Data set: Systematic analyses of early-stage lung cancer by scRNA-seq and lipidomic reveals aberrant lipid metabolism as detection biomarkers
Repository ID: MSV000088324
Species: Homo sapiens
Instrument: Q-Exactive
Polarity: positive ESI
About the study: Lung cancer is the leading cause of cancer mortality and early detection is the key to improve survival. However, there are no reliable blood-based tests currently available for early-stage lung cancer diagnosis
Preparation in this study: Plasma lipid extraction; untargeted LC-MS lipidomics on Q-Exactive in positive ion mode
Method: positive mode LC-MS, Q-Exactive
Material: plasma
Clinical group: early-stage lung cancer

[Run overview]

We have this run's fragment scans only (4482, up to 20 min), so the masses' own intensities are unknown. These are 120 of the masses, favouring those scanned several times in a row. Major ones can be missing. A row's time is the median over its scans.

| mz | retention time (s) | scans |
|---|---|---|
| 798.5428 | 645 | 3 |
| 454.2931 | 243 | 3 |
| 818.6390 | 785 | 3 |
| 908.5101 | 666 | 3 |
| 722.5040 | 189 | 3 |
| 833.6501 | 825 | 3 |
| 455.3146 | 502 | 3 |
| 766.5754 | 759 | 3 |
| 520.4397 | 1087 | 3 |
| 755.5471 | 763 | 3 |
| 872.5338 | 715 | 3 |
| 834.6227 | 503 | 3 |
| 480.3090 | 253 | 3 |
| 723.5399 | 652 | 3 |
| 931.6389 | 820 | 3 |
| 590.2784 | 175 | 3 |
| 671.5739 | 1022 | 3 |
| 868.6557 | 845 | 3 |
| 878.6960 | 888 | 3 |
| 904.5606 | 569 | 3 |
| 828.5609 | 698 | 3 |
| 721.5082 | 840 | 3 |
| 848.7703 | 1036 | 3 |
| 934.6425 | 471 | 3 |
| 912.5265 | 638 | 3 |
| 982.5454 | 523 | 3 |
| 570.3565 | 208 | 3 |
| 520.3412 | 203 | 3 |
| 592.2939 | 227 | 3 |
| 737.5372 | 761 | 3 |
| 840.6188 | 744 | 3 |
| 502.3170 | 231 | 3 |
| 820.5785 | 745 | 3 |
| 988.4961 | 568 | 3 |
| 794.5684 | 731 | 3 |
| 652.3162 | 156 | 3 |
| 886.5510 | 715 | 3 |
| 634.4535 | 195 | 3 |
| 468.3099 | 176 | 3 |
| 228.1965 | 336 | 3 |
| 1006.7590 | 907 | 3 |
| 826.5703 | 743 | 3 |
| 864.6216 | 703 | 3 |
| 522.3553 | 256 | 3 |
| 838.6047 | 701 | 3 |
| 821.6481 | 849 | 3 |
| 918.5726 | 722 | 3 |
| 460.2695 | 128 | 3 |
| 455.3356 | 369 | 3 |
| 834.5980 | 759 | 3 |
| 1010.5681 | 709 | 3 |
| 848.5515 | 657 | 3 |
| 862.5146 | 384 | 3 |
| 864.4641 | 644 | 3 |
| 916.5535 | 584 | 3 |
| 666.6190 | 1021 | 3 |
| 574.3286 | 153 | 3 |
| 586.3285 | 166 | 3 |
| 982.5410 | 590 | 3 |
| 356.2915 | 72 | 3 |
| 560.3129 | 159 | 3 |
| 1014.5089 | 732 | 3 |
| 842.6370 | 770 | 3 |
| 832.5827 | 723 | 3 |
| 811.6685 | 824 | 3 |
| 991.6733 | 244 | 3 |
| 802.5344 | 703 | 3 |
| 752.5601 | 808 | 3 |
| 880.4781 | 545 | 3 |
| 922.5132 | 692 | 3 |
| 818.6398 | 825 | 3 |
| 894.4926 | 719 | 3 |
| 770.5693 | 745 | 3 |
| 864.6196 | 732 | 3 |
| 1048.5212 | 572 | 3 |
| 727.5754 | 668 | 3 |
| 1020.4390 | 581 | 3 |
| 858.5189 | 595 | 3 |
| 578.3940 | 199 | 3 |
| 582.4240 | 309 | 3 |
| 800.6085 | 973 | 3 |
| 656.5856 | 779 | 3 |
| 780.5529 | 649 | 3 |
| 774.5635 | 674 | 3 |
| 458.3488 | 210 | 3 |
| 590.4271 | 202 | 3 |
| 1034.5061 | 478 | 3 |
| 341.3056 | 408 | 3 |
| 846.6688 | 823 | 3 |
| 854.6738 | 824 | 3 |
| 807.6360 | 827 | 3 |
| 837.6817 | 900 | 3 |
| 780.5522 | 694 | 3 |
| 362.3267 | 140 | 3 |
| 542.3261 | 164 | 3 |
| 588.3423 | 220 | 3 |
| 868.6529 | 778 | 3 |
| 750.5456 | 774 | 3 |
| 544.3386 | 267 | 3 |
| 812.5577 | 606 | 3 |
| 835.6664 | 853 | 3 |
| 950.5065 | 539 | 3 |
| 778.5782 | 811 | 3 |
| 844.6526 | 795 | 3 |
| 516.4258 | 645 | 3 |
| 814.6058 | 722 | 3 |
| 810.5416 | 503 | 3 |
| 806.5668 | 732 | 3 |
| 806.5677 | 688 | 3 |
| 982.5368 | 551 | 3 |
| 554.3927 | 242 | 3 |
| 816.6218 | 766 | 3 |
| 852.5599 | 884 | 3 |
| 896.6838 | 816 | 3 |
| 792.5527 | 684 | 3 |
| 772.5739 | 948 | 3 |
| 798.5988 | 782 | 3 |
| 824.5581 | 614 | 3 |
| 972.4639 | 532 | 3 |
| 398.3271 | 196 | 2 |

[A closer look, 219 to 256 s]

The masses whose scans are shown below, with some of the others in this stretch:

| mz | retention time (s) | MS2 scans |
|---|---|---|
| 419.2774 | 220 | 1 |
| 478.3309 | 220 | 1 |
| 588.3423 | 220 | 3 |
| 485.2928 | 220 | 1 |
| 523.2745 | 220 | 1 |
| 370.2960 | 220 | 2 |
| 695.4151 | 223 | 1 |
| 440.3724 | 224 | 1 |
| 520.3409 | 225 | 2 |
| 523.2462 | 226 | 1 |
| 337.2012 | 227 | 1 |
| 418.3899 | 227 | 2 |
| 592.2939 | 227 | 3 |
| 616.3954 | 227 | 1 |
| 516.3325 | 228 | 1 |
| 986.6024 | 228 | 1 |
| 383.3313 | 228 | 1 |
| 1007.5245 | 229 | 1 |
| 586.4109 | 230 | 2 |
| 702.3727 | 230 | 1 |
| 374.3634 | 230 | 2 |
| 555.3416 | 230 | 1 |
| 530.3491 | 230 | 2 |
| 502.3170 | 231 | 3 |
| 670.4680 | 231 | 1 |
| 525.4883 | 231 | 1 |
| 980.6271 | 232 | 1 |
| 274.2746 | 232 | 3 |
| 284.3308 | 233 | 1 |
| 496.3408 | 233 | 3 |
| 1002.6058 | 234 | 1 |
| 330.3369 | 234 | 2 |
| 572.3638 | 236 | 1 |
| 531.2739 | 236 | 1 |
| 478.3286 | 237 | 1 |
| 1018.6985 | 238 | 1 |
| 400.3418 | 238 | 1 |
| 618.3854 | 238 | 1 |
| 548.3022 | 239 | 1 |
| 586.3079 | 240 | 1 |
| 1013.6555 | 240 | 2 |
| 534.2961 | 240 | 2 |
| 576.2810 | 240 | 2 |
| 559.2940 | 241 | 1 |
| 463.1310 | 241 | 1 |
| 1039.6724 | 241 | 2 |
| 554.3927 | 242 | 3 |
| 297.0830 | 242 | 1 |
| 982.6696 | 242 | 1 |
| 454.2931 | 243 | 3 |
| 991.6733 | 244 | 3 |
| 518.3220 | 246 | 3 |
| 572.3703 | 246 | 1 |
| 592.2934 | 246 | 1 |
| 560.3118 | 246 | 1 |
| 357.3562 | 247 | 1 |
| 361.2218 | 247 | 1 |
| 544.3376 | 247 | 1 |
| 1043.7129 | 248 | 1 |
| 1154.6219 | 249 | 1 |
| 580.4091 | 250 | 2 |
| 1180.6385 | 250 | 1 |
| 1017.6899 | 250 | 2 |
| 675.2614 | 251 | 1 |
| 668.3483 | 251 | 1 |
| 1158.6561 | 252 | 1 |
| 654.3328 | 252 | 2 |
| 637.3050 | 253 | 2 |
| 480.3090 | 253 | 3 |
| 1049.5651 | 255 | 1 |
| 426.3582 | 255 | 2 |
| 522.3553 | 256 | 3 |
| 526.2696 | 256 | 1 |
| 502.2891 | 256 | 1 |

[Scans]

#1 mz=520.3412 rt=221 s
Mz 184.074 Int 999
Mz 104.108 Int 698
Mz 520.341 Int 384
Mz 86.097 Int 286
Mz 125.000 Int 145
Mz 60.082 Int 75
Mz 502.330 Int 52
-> [M+H]+ of LPC 18:2, C26H50NO7P (rule-based lipid annotation). The chain is known only by its carbons and double bonds.
Assigned peaks: 520.341 precursor; 502.330 C26H49NO6P+; 184.074 C5H15NO4P+; 125.000 C2H6O4P+; 104.108 C5H14NO+; 86.097 C5H12N+; 60.082 C3H10N+

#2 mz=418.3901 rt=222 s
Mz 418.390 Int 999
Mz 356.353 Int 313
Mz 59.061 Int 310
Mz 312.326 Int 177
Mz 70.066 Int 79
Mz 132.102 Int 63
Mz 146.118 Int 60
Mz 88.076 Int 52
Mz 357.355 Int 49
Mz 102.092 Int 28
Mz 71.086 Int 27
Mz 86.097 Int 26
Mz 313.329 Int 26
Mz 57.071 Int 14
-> [M+H]+ of C24H51NO4; probably CCCCCCCCCCCCCCCCN(CCOCCO)CCOCCO or a near isomer. Class: Organonitrogen compounds.
Assigned peaks: 418.390 precursor; 356.353 C22H46NO2+; 312.326 C20H42NO+; 146.118 C7H16NO2+; 132.102 C6H14NO2+; 102.092 C5H12NO+; 88.076 C4H10NO+; 86.097 C5H12N+; 71.086 C5H11+; 70.066 C4H8N+; 57.071 C4H9+

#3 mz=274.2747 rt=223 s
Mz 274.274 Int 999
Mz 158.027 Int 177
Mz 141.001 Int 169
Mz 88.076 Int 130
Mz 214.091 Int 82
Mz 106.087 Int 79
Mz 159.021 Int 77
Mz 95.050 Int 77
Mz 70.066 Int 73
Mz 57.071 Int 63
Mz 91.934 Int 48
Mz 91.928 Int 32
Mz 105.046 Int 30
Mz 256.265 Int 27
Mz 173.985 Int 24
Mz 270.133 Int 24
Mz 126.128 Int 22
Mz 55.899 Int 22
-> Composition C16H36NO2+; not identified further.

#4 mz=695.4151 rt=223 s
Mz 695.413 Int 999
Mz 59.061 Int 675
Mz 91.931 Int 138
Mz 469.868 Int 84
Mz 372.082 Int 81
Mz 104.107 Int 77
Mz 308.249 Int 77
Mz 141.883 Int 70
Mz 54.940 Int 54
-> Low-mass fragments fit 104.107 C5H14NO+, 59.061 C2H7N2+. No formula scored well. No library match.

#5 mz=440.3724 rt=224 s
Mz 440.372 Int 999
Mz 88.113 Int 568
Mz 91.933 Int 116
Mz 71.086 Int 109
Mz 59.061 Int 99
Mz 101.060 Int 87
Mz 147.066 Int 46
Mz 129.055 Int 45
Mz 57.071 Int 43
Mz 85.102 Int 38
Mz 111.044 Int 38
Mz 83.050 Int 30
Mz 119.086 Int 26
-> Elutes with scan 2, and the two masses fit one molecule, C24H51NO4, as [M+H]+ there and [M+Na]+ here. Tentatively CCCCCCCCCCCCCCCCN(CCOCCO)CCOCCO or a related isomer (C24H51NO4, [M+Na]+). This ion alone may not settle the call.
Assigned peaks: 440.372 precursor; 147.066 C6H11O4+; 129.055 C6H9O3+; 119.086 C9H11+; 111.044 C6H7O2+; 101.060 C5H9O2+; 88.113 C5H14N+; 85.102 C6H13+; 83.050 C5H7O+; 71.086 C5H11+; 57.071 C4H9+

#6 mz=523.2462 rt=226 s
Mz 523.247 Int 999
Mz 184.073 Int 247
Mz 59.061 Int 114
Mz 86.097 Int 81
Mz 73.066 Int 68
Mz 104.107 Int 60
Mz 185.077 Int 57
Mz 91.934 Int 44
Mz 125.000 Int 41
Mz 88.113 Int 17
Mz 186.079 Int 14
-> Low-mass fragments fit 104.107 C5H14NO+, 88.113 C5H14N+, 86.097 C5H12N+, 59.061 C2H7N2+. Possible markers: 104.107 (choline). No formula scored well. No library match.

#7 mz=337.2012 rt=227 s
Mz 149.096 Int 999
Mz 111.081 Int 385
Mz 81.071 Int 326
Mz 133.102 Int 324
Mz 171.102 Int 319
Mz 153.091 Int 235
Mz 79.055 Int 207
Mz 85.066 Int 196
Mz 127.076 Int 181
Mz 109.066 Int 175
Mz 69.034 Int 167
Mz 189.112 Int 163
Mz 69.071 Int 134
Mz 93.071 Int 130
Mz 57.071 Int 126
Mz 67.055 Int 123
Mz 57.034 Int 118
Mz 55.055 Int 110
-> C19H29O5+; most likely C19H28O5 as [M+H]+. No structure assigned.
Assigned peaks: 189.112 C9H17O4+; 171.102 C9H15O3+; 153.091 C9H13O2+; 149.096 C10H13O+; 133.102 C10H13+; 127.076 C7H11O2+; 111.081 C7H11O+; 109.066 C7H9O+; 93.071 C7H9+; 85.066 C5H9O+; 81.071 C6H9+; 79.055 C6H7+; 69.071 C5H9+; 69.034 C4H5O+; 67.055 C5H7+; 57.071 C4H9+; 57.034 C3H5O+; 55.055 C4H7+

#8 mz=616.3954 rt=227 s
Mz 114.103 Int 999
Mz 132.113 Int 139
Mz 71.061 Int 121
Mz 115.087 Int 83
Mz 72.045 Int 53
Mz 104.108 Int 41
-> Low-mass fragments fit 132.113 C5H14N3O+, 115.087 C5H11N2O+, 72.045 C3H6NO+, 71.061 C3H7N2+. No formula scored well. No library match.

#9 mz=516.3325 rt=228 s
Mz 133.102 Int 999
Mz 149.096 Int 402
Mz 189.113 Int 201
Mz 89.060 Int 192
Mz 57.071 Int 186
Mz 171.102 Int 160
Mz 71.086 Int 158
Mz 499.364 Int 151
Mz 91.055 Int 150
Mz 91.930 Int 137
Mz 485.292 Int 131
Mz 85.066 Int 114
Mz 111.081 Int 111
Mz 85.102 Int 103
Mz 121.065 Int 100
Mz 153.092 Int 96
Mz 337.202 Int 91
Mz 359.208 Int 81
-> Ion formula probably C30H46NO6+.
Assigned peaks: 485.292 C29H41O6+; 337.202 C19H29O5+; 189.113 C9H17O4+; 171.102 C9H15O3+; 153.092 C9H13O2+; 149.096 C10H13O+; 133.102 C10H13+; 121.065 C8H9O+; 111.081 C7H11O+; 91.055 C7H7+; 85.102 C6H13+; 85.066 C5H9O+; 71.086 C5H11+; 57.071 C4H9+
Candidates for C30H42O6 [M+NH4]+, with the chance of each: CCCCc1ccc(C2OC(CCC)C3OC(c4ccc(CCC)cc4)OC(C(O)CO)C3O2)cc1 (in silico): 0.07; CCCCc1ccc(C2OC(C(O)CO)C3OC(c4ccc(CCC)cc4)OC(CCC)C3O2)cc1 (in silico): 0.04; not listed: 0.89

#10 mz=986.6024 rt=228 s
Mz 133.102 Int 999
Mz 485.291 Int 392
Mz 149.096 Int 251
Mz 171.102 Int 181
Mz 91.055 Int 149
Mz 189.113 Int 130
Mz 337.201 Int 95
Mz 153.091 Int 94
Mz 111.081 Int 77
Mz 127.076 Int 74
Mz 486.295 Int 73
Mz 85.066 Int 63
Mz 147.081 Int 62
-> [2M+NH4]+ of C29H40O6, probably CCCc1ccc(C2OC(C(O)CO)C3OC(c4ccc(CCC)cc4)OC(CCC)C3O2)cc1. This ion alone may not settle the call.
Assigned peaks: 485.291 C29H41O6+; 337.201 C19H29O5+; 189.113 C9H17O4+; 171.102 C9H15O3+; 153.091 C9H13O2+; 149.096 C10H13O+; 147.081 C10H11O+; 133.102 C10H13+; 127.076 C7H11O2+; 111.081 C7H11O+; 91.055 C7H7+ benzyl/tropylium; 85.066 C5H9O+

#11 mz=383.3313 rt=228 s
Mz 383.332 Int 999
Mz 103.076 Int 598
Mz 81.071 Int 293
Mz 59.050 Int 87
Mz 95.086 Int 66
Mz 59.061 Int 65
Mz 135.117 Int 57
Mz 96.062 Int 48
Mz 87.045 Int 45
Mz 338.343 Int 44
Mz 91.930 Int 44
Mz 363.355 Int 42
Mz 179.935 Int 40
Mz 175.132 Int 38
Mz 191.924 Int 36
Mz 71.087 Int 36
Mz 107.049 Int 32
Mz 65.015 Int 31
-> Low-mass fragments fit 95.086 C7H11+, 87.045 C4H7O2+, 81.071 C6H9+, 71.087 C5H11+, 59.061 C2H7N2+, 59.050 C3H7O+. No formula scored well. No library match.

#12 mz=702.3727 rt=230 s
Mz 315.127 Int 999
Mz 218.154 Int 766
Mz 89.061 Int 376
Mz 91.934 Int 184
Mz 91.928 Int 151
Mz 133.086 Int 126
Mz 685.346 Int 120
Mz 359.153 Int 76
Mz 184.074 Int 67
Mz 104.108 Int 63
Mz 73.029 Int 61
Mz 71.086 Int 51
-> Losses from the precursor: NH3 to 685.346. Low-mass fragments fit 104.108 C5H14NO+, 89.061 C4H9O2+, 73.029 C3H5O2+, 71.086 C5H11+. Possible markers: 89.061 (polyethylene glycol unit). Ranked ion formulas (unconfirmed): C34H56NO14+, score 0.10. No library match.

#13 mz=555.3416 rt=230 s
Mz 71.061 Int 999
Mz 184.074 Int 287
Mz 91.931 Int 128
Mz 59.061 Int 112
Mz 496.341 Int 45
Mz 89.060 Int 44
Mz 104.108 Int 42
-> Ion formula probably C30H52O7P+. This ion alone may not settle the call. Much of the strong signal is not assigned to this ion.

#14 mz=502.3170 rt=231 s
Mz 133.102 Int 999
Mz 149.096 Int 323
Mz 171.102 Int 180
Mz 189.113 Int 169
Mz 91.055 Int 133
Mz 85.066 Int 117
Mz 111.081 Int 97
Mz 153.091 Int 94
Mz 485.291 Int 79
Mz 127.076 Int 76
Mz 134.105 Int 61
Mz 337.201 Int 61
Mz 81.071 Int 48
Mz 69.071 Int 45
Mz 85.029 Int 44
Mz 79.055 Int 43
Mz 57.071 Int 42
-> Elutes with scan 10, and together they fit one molecule, C29H40O6, as [2M+NH4]+ there and [M+NH4]+ here. C29H40O6, [M+NH4]+: CCCc1ccc(C2OC(C(O)CO)C3OC(c4ccc(CCC)cc4)OC(CCC)C3O2)cc1 or an isomer (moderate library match).
Assigned peaks: 485.291 C29H41O6+; 189.113 C9H17O4+; 171.102 C9H15O3+; 153.091 C9H13O2+; 149.096 C10H13O+; 133.102 C10H13+; 91.055 C7H7+; 85.066 C5H9O+; 79.055 C6H7+

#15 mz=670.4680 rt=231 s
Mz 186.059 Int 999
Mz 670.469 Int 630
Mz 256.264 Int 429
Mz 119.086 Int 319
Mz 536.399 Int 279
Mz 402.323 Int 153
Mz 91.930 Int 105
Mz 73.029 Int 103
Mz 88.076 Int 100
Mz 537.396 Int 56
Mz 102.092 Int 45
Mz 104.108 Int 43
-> Low-mass fragments fit 119.086 C9H11+, 88.076 C4H10NO+, 73.029 C3H5O2+. No formula scored well. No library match.

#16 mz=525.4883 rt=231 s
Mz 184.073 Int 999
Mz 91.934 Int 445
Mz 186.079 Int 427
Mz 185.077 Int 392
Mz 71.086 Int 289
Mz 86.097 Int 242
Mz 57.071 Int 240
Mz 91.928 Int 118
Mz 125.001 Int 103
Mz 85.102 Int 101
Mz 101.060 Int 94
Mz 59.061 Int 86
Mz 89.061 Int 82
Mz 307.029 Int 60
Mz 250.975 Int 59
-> Low-mass fragments fit 89.061 C4H9O2+, 86.097 C5H12N+, 85.102 C6H13+, 71.086 C5H11+, 59.061 C2H7N2+, 57.071 C4H9+. No formula scored well. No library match.

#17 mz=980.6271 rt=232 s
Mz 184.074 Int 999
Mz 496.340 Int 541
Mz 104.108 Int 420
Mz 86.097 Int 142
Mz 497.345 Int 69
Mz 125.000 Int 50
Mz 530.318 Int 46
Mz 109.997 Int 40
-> Low-mass fragments fit 104.108 C5H14NO+, 86.097 C5H12N+. Possible markers: 104.108 (choline). No formula scored well. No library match.

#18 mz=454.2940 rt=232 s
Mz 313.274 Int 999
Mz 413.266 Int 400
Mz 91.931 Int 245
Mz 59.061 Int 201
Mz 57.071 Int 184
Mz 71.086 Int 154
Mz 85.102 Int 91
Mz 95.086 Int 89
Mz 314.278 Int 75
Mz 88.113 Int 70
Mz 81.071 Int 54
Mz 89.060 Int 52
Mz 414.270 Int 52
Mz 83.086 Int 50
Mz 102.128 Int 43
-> Composition C21H45NO7P+; not identified further.
Assigned peaks: 413.266 C19H42O7P+; 313.274 C19H37O3+; 102.128 C6H16N+; 95.086 C7H11+; 89.060 C4H9O2+; 88.113 C5H14N+; 85.102 C6H13+; 83.086 C6H11+; 81.071 C6H9+; 71.086 C5H11+; 57.071 C4H9+

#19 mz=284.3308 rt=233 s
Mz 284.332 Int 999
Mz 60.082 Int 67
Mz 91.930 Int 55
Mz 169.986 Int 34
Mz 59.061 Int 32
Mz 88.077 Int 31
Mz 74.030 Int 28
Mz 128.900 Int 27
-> Composition C19H42N+; not identified further. This scan alone may not settle the call.

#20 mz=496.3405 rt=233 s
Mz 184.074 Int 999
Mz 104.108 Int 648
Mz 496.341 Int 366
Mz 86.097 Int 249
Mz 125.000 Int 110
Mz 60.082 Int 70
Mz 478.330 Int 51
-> [M+H]+ of LPC 16:0, C24H50NO7P (rule-based lipid annotation). The spectrum gives chain length, not branching or attachment site.
Assigned peaks: 496.341 precursor; 478.330 C24H49NO6P+; 184.074 C5H15NO4P+; 125.000 C2H6O4P+; 104.108 C5H14NO+; 86.097 C5H12N+; 60.082 C3H10N+

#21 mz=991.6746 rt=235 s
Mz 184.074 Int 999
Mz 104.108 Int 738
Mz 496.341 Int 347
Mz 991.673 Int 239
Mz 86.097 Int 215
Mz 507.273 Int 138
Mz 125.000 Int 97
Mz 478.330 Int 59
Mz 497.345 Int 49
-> Composition C48H101N2O14P2+; not identified further. Class: Glycerophospholipids.
Assigned peaks: 991.673 precursor; 184.074 C5H15NO4P+; 125.000 C2H6O4P+; 104.108 C5H14NO+; 86.097 C5H12N+

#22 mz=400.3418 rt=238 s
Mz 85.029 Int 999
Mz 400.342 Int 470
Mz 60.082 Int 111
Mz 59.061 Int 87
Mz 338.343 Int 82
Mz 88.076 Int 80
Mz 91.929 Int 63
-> Level 3: CAR 16:0 | C23H45NO4 | [M+H]+. Branching and the place of the chain on the backbone are not determined.
Assigned peaks: 400.342 precursor; 338.343 C22H44NO+; 88.076 C4H10NO+; 85.029 C4H5O2+; 60.082 C3H10N+

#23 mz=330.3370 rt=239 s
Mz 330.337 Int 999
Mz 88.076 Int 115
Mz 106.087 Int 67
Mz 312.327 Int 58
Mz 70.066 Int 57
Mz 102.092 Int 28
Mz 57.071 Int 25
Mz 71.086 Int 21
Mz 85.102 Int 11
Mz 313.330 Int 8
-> Composition C20H44NO2+; not identified further.
Assigned peaks: 330.337 precursor; 312.327 C20H42NO+; 85.102 C6H13+; 71.086 C5H11+; 57.071 C4H9+

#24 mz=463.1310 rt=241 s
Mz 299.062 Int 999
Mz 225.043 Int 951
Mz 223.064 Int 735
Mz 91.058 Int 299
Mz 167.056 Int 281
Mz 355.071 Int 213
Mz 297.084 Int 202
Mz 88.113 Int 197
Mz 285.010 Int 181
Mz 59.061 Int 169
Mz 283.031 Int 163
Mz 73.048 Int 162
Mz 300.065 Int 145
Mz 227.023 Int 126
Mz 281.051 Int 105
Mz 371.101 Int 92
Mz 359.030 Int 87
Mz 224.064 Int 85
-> [M+H-2H2O]+ of C23H25F3N2O5S; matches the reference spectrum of CC1CN(c2ccc(OC(F)(F)F)cc2)CC(C)N1S(=O)(=O)c1cccc2c1CC(C(=O)O)C2. Regioisomers cannot be ruled out by MS2.
Assigned peaks: 359.030 C17H9F2N2O3S+; 91.058 C4H11S+

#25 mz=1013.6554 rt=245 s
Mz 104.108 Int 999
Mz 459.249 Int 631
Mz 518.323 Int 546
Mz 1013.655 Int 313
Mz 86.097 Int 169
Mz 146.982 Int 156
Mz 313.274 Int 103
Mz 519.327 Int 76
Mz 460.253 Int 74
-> Composition C48H100N2NaO14P2+; not identified further.
Assigned peaks: 1013.655 precursor; 104.108 C5H14NO+; 86.097 C5H12N+

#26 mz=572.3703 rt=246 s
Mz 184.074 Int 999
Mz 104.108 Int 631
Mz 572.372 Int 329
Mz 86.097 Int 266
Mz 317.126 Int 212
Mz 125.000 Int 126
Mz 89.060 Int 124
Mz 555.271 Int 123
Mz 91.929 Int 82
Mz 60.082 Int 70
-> lysophosphatidylcholine; LPC 22:4; C30H54NO7P; [M+H]+. Double-bond position and branching are not determined.
Assigned peaks: 572.372 precursor; 184.074 C5H15NO4P+; 125.000 C2H6O4P+; 104.108 C5H14NO+; 86.097 C5H12N+; 60.082 C3H10N+

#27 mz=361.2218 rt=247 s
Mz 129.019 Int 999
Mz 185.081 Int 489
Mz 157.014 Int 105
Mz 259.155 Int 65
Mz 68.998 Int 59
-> [M+H]+ of Tributyl citrate (C18H32O7); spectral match. CCCCOC(=O)CC(O)(CC(=O)OCCCC)C(=O)OCCCC.
Assigned peaks: 185.081 C9H13O4+; 157.014 C6H5O5+; 129.019 C5H5O4+; 68.998 C3HO2+

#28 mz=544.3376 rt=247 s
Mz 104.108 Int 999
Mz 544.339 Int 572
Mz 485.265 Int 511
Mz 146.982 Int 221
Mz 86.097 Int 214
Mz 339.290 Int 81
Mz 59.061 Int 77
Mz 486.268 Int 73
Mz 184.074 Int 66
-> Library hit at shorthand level: LPC 18:1 | C26H52NO7P | [M+Na]+.
Assigned peaks: 544.339 precursor; 485.265 C23H43NaO7P+; 146.982 C2H5NaO4P+; 104.108 C5H14NO+; 86.097 C5H12N+

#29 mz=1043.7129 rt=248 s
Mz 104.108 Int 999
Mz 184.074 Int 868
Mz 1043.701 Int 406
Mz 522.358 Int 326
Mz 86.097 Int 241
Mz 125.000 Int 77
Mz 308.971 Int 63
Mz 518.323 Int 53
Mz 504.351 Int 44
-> Composition C52H105N2O14P2+; not identified further.
Assigned peaks: 1043.701 precursor; 184.074 C5H15NO4P+; 125.000 C2H6O4P+; 104.108 C5H14NO+; 86.097 C5H12N+

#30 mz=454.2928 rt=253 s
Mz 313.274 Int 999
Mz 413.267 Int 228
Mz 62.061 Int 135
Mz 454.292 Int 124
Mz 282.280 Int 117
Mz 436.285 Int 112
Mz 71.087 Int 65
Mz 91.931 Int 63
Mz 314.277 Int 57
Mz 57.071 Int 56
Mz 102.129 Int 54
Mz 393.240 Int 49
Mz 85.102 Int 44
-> Level 3: LPE 16:0 | C21H44NO7P | [M+H]+. Branching and the place of the chain on the backbone are not determined.
Assigned peaks: 454.292 precursor; 436.285 C21H43NO6P+; 413.267 C19H42O7P+; 393.240 C19H38O6P+; 313.274 C19H37O3+; 282.280 C18H36NO+; 102.129 C6H16N+; 85.102 C6H13+; 71.087 C5H11+; 62.061 C2H8NO+; 57.071 C4H9+

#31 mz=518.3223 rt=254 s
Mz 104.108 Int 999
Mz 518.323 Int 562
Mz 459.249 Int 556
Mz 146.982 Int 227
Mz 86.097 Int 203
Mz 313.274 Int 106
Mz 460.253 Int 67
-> C24H50NO7P, seen as [M+Na]+: LPC 16:0. Branching and the place of the chain on the backbone are not determined.
Assigned peaks: 518.323 precursor; 459.249 C21H41NaO7P+; 313.274 C19H37O3+; 146.982 C2H5NaO4P+; 104.108 C5H14NO+; 86.097 C5H12N+

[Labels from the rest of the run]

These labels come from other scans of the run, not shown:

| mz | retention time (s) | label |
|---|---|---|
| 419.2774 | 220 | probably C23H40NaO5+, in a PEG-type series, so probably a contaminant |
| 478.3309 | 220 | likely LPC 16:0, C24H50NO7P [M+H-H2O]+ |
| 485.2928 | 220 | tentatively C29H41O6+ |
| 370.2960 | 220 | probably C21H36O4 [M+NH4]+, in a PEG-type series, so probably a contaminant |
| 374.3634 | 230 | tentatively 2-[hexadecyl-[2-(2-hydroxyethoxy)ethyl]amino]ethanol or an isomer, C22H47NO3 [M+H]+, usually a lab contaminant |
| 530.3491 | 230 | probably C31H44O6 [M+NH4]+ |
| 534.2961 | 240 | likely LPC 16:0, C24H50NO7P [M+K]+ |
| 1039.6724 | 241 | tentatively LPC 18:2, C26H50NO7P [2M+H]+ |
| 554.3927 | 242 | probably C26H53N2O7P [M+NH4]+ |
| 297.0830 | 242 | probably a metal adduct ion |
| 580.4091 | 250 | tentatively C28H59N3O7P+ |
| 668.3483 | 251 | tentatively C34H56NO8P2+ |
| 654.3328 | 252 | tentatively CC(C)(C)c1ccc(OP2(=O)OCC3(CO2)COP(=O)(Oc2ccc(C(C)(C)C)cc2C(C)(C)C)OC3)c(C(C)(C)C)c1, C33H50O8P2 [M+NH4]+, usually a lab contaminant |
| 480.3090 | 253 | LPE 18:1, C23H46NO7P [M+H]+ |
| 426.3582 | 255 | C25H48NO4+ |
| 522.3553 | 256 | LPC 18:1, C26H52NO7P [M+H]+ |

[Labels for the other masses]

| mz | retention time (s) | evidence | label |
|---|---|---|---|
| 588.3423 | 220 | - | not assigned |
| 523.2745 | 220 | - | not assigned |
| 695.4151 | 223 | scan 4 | not assigned |
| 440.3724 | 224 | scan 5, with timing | probably [M+Na]+ of the molecule that gives 418.3899 (likely CCCCCCCCCCCCCCCCN(CCOCCO)CCOCCO or an isomer), usually a lab contaminant |
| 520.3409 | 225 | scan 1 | LPC 18:2, C26H50NO7P [M+H]+ |
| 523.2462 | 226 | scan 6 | not assigned |
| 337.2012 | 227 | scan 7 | probably C19H28O5 [M+H]+ |
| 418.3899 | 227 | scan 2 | likely CCCCCCCCCCCCCCCCN(CCOCCO)CCOCCO or an isomer, C24H51NO4 [M+H]+, usually a lab contaminant |
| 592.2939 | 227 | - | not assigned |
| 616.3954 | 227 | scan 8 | not assigned |
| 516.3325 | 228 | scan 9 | tentatively C30H46NO6+ |
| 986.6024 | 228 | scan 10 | likely CCCc1ccc(C2OC(C(O)CO)C3OC(c4ccc(CCC)cc4)OC(CCC)C3O2)cc1, C29H40O6 [2M+NH4]+ |
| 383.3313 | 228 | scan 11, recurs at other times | not assigned (perhaps background, or a peak's tail) |
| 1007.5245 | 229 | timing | probably [2M+K]+ of the molecule that gives 986.6024 (C29H40O6) |
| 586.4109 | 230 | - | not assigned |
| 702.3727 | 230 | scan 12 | not assigned |
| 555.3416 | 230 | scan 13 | tentatively C30H52O7P+ (the spectrum may be mixed) |
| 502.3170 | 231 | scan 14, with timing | probably [M+NH4]+ of the molecule that gives 986.6024 (C29H40O6) |
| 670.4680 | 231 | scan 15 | not assigned |
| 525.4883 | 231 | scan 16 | not assigned |
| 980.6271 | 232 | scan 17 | not assigned |
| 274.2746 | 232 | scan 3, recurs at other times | probably C16H36NO2+ (perhaps background, or a peak's tail) |
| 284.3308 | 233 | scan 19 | probably C19H42N+ |
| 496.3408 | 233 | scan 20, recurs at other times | LPC 16:0, C24H50NO7P [M+H]+ (perhaps background, or a peak's tail) |
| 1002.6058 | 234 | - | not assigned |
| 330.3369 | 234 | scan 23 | C20H44NO2+ |
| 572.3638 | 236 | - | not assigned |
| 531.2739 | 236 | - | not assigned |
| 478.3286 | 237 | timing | probably [M+H-H2O]+ of the molecule that gives 534.2961 (likely LPC 16:0) |
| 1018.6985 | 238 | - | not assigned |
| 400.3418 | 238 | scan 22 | CAR 16:0, C23H45NO4 [M+H]+ |
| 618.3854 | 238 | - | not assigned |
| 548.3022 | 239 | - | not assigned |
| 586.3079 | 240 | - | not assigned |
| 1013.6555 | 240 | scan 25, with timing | probably [2M+Na]+ of the molecule that gives 534.2961 (likely LPC 16:0) |
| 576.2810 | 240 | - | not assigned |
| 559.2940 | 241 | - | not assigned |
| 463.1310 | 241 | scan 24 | putatively CC1CN(c2ccc(OC(F)(F)F)cc2)CC(C)N1S(=O)(=O)c1cccc2c1CC(C(=O)O)C2, C23H25F3N2O5S [M+H-2H2O]+ |
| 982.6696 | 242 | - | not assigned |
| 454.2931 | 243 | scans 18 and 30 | LPE 16:0, C21H44NO7P [M+H]+ |
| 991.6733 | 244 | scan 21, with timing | probably [2M+H]+ of the molecule that gives 534.2961 (likely LPC 16:0) |
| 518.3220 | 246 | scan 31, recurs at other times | putatively LPC 16:0, C24H50NO7P [M+Na]+ (perhaps background, or a peak's tail) |
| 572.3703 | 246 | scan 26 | LPC 22:4, C30H54NO7P [M+H]+ |
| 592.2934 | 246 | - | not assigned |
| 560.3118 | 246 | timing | probably [M+K]+ of the molecule that gives 544.3376 (putatively LPC 18:1) |
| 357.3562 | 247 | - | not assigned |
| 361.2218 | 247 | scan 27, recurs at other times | putatively Tributyl citrate, C18H32O7 [M+H]+, usually a lab contaminant (perhaps background, or a peak's tail) |
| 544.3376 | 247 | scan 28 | putatively LPC 18:1, C26H52NO7P [M+Na]+ |
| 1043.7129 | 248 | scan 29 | C52H105N2O14P2+ |
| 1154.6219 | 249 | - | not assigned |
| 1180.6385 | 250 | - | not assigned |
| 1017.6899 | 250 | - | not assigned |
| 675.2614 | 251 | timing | probably [M+K]+ of the molecule that gives 654.3328 (C33H50O8P2), usually a lab contaminant |
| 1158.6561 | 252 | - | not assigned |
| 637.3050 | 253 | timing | probably [M+H]+ of the molecule that gives 654.3328 (C33H50O8P2), usually a lab contaminant |
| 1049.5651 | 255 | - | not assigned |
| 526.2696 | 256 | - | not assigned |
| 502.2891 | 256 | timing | probably [M+Na]+ of the molecule that gives 480.3090 (LPE 18:1) |

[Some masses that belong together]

- At 227 s, 2 masses probably come from one molecule, likely CCCCCCCCCCCCCCCCN(CCOCCO)CCOCCO or an isomer (C24H51NO4), usually a lab contaminant: 418.3899 [M+H]+ and 440.3724 [M+Na]+.
- At 228 s, 3 masses probably come from one molecule, likely CCCc1ccc(C2OC(C(O)CO)C3OC(c4ccc(CCC)cc4)OC(CCC)C3O2)cc1 (C29H40O6): 986.6024 [2M+NH4]+, 502.3170 [M+NH4]+ and 1007.5245 [2M+K]+.
- At 240 s, 4 masses probably come from one molecule, likely LPC 16:0 (C24H50NO7P): 534.2961 [M+K]+, 478.3286 [M+H-H2O]+, 991.6733 [2M+H]+ and 1013.6555 [2M+Na]+.
- At 247 s, 2 masses probably come from one molecule, putatively LPC 18:1 (C26H52NO7P): 544.3376 [M+Na]+ and 560.3118 [M+K]+.
- At 252 s, 3 masses probably come from one molecule, tentatively CC(C)(C)c1ccc(OP2(=O)OCC3(CO2)COP(=O)(Oc2ccc(C(C)(C)C)cc2C(C)(C)C)OC3)c(C(C)(C)C)c1 (C33H50O8P2), usually a lab contaminant: 654.3328 [M+NH4]+, 637.3050 [M+H]+ and 675.2614 [M+K]+.
- At 253 s, 2 masses probably come from one molecule, LPE 18:1 (C23H46NO7P): 480.3090 [M+H]+ and 502.2891 [M+Na]+.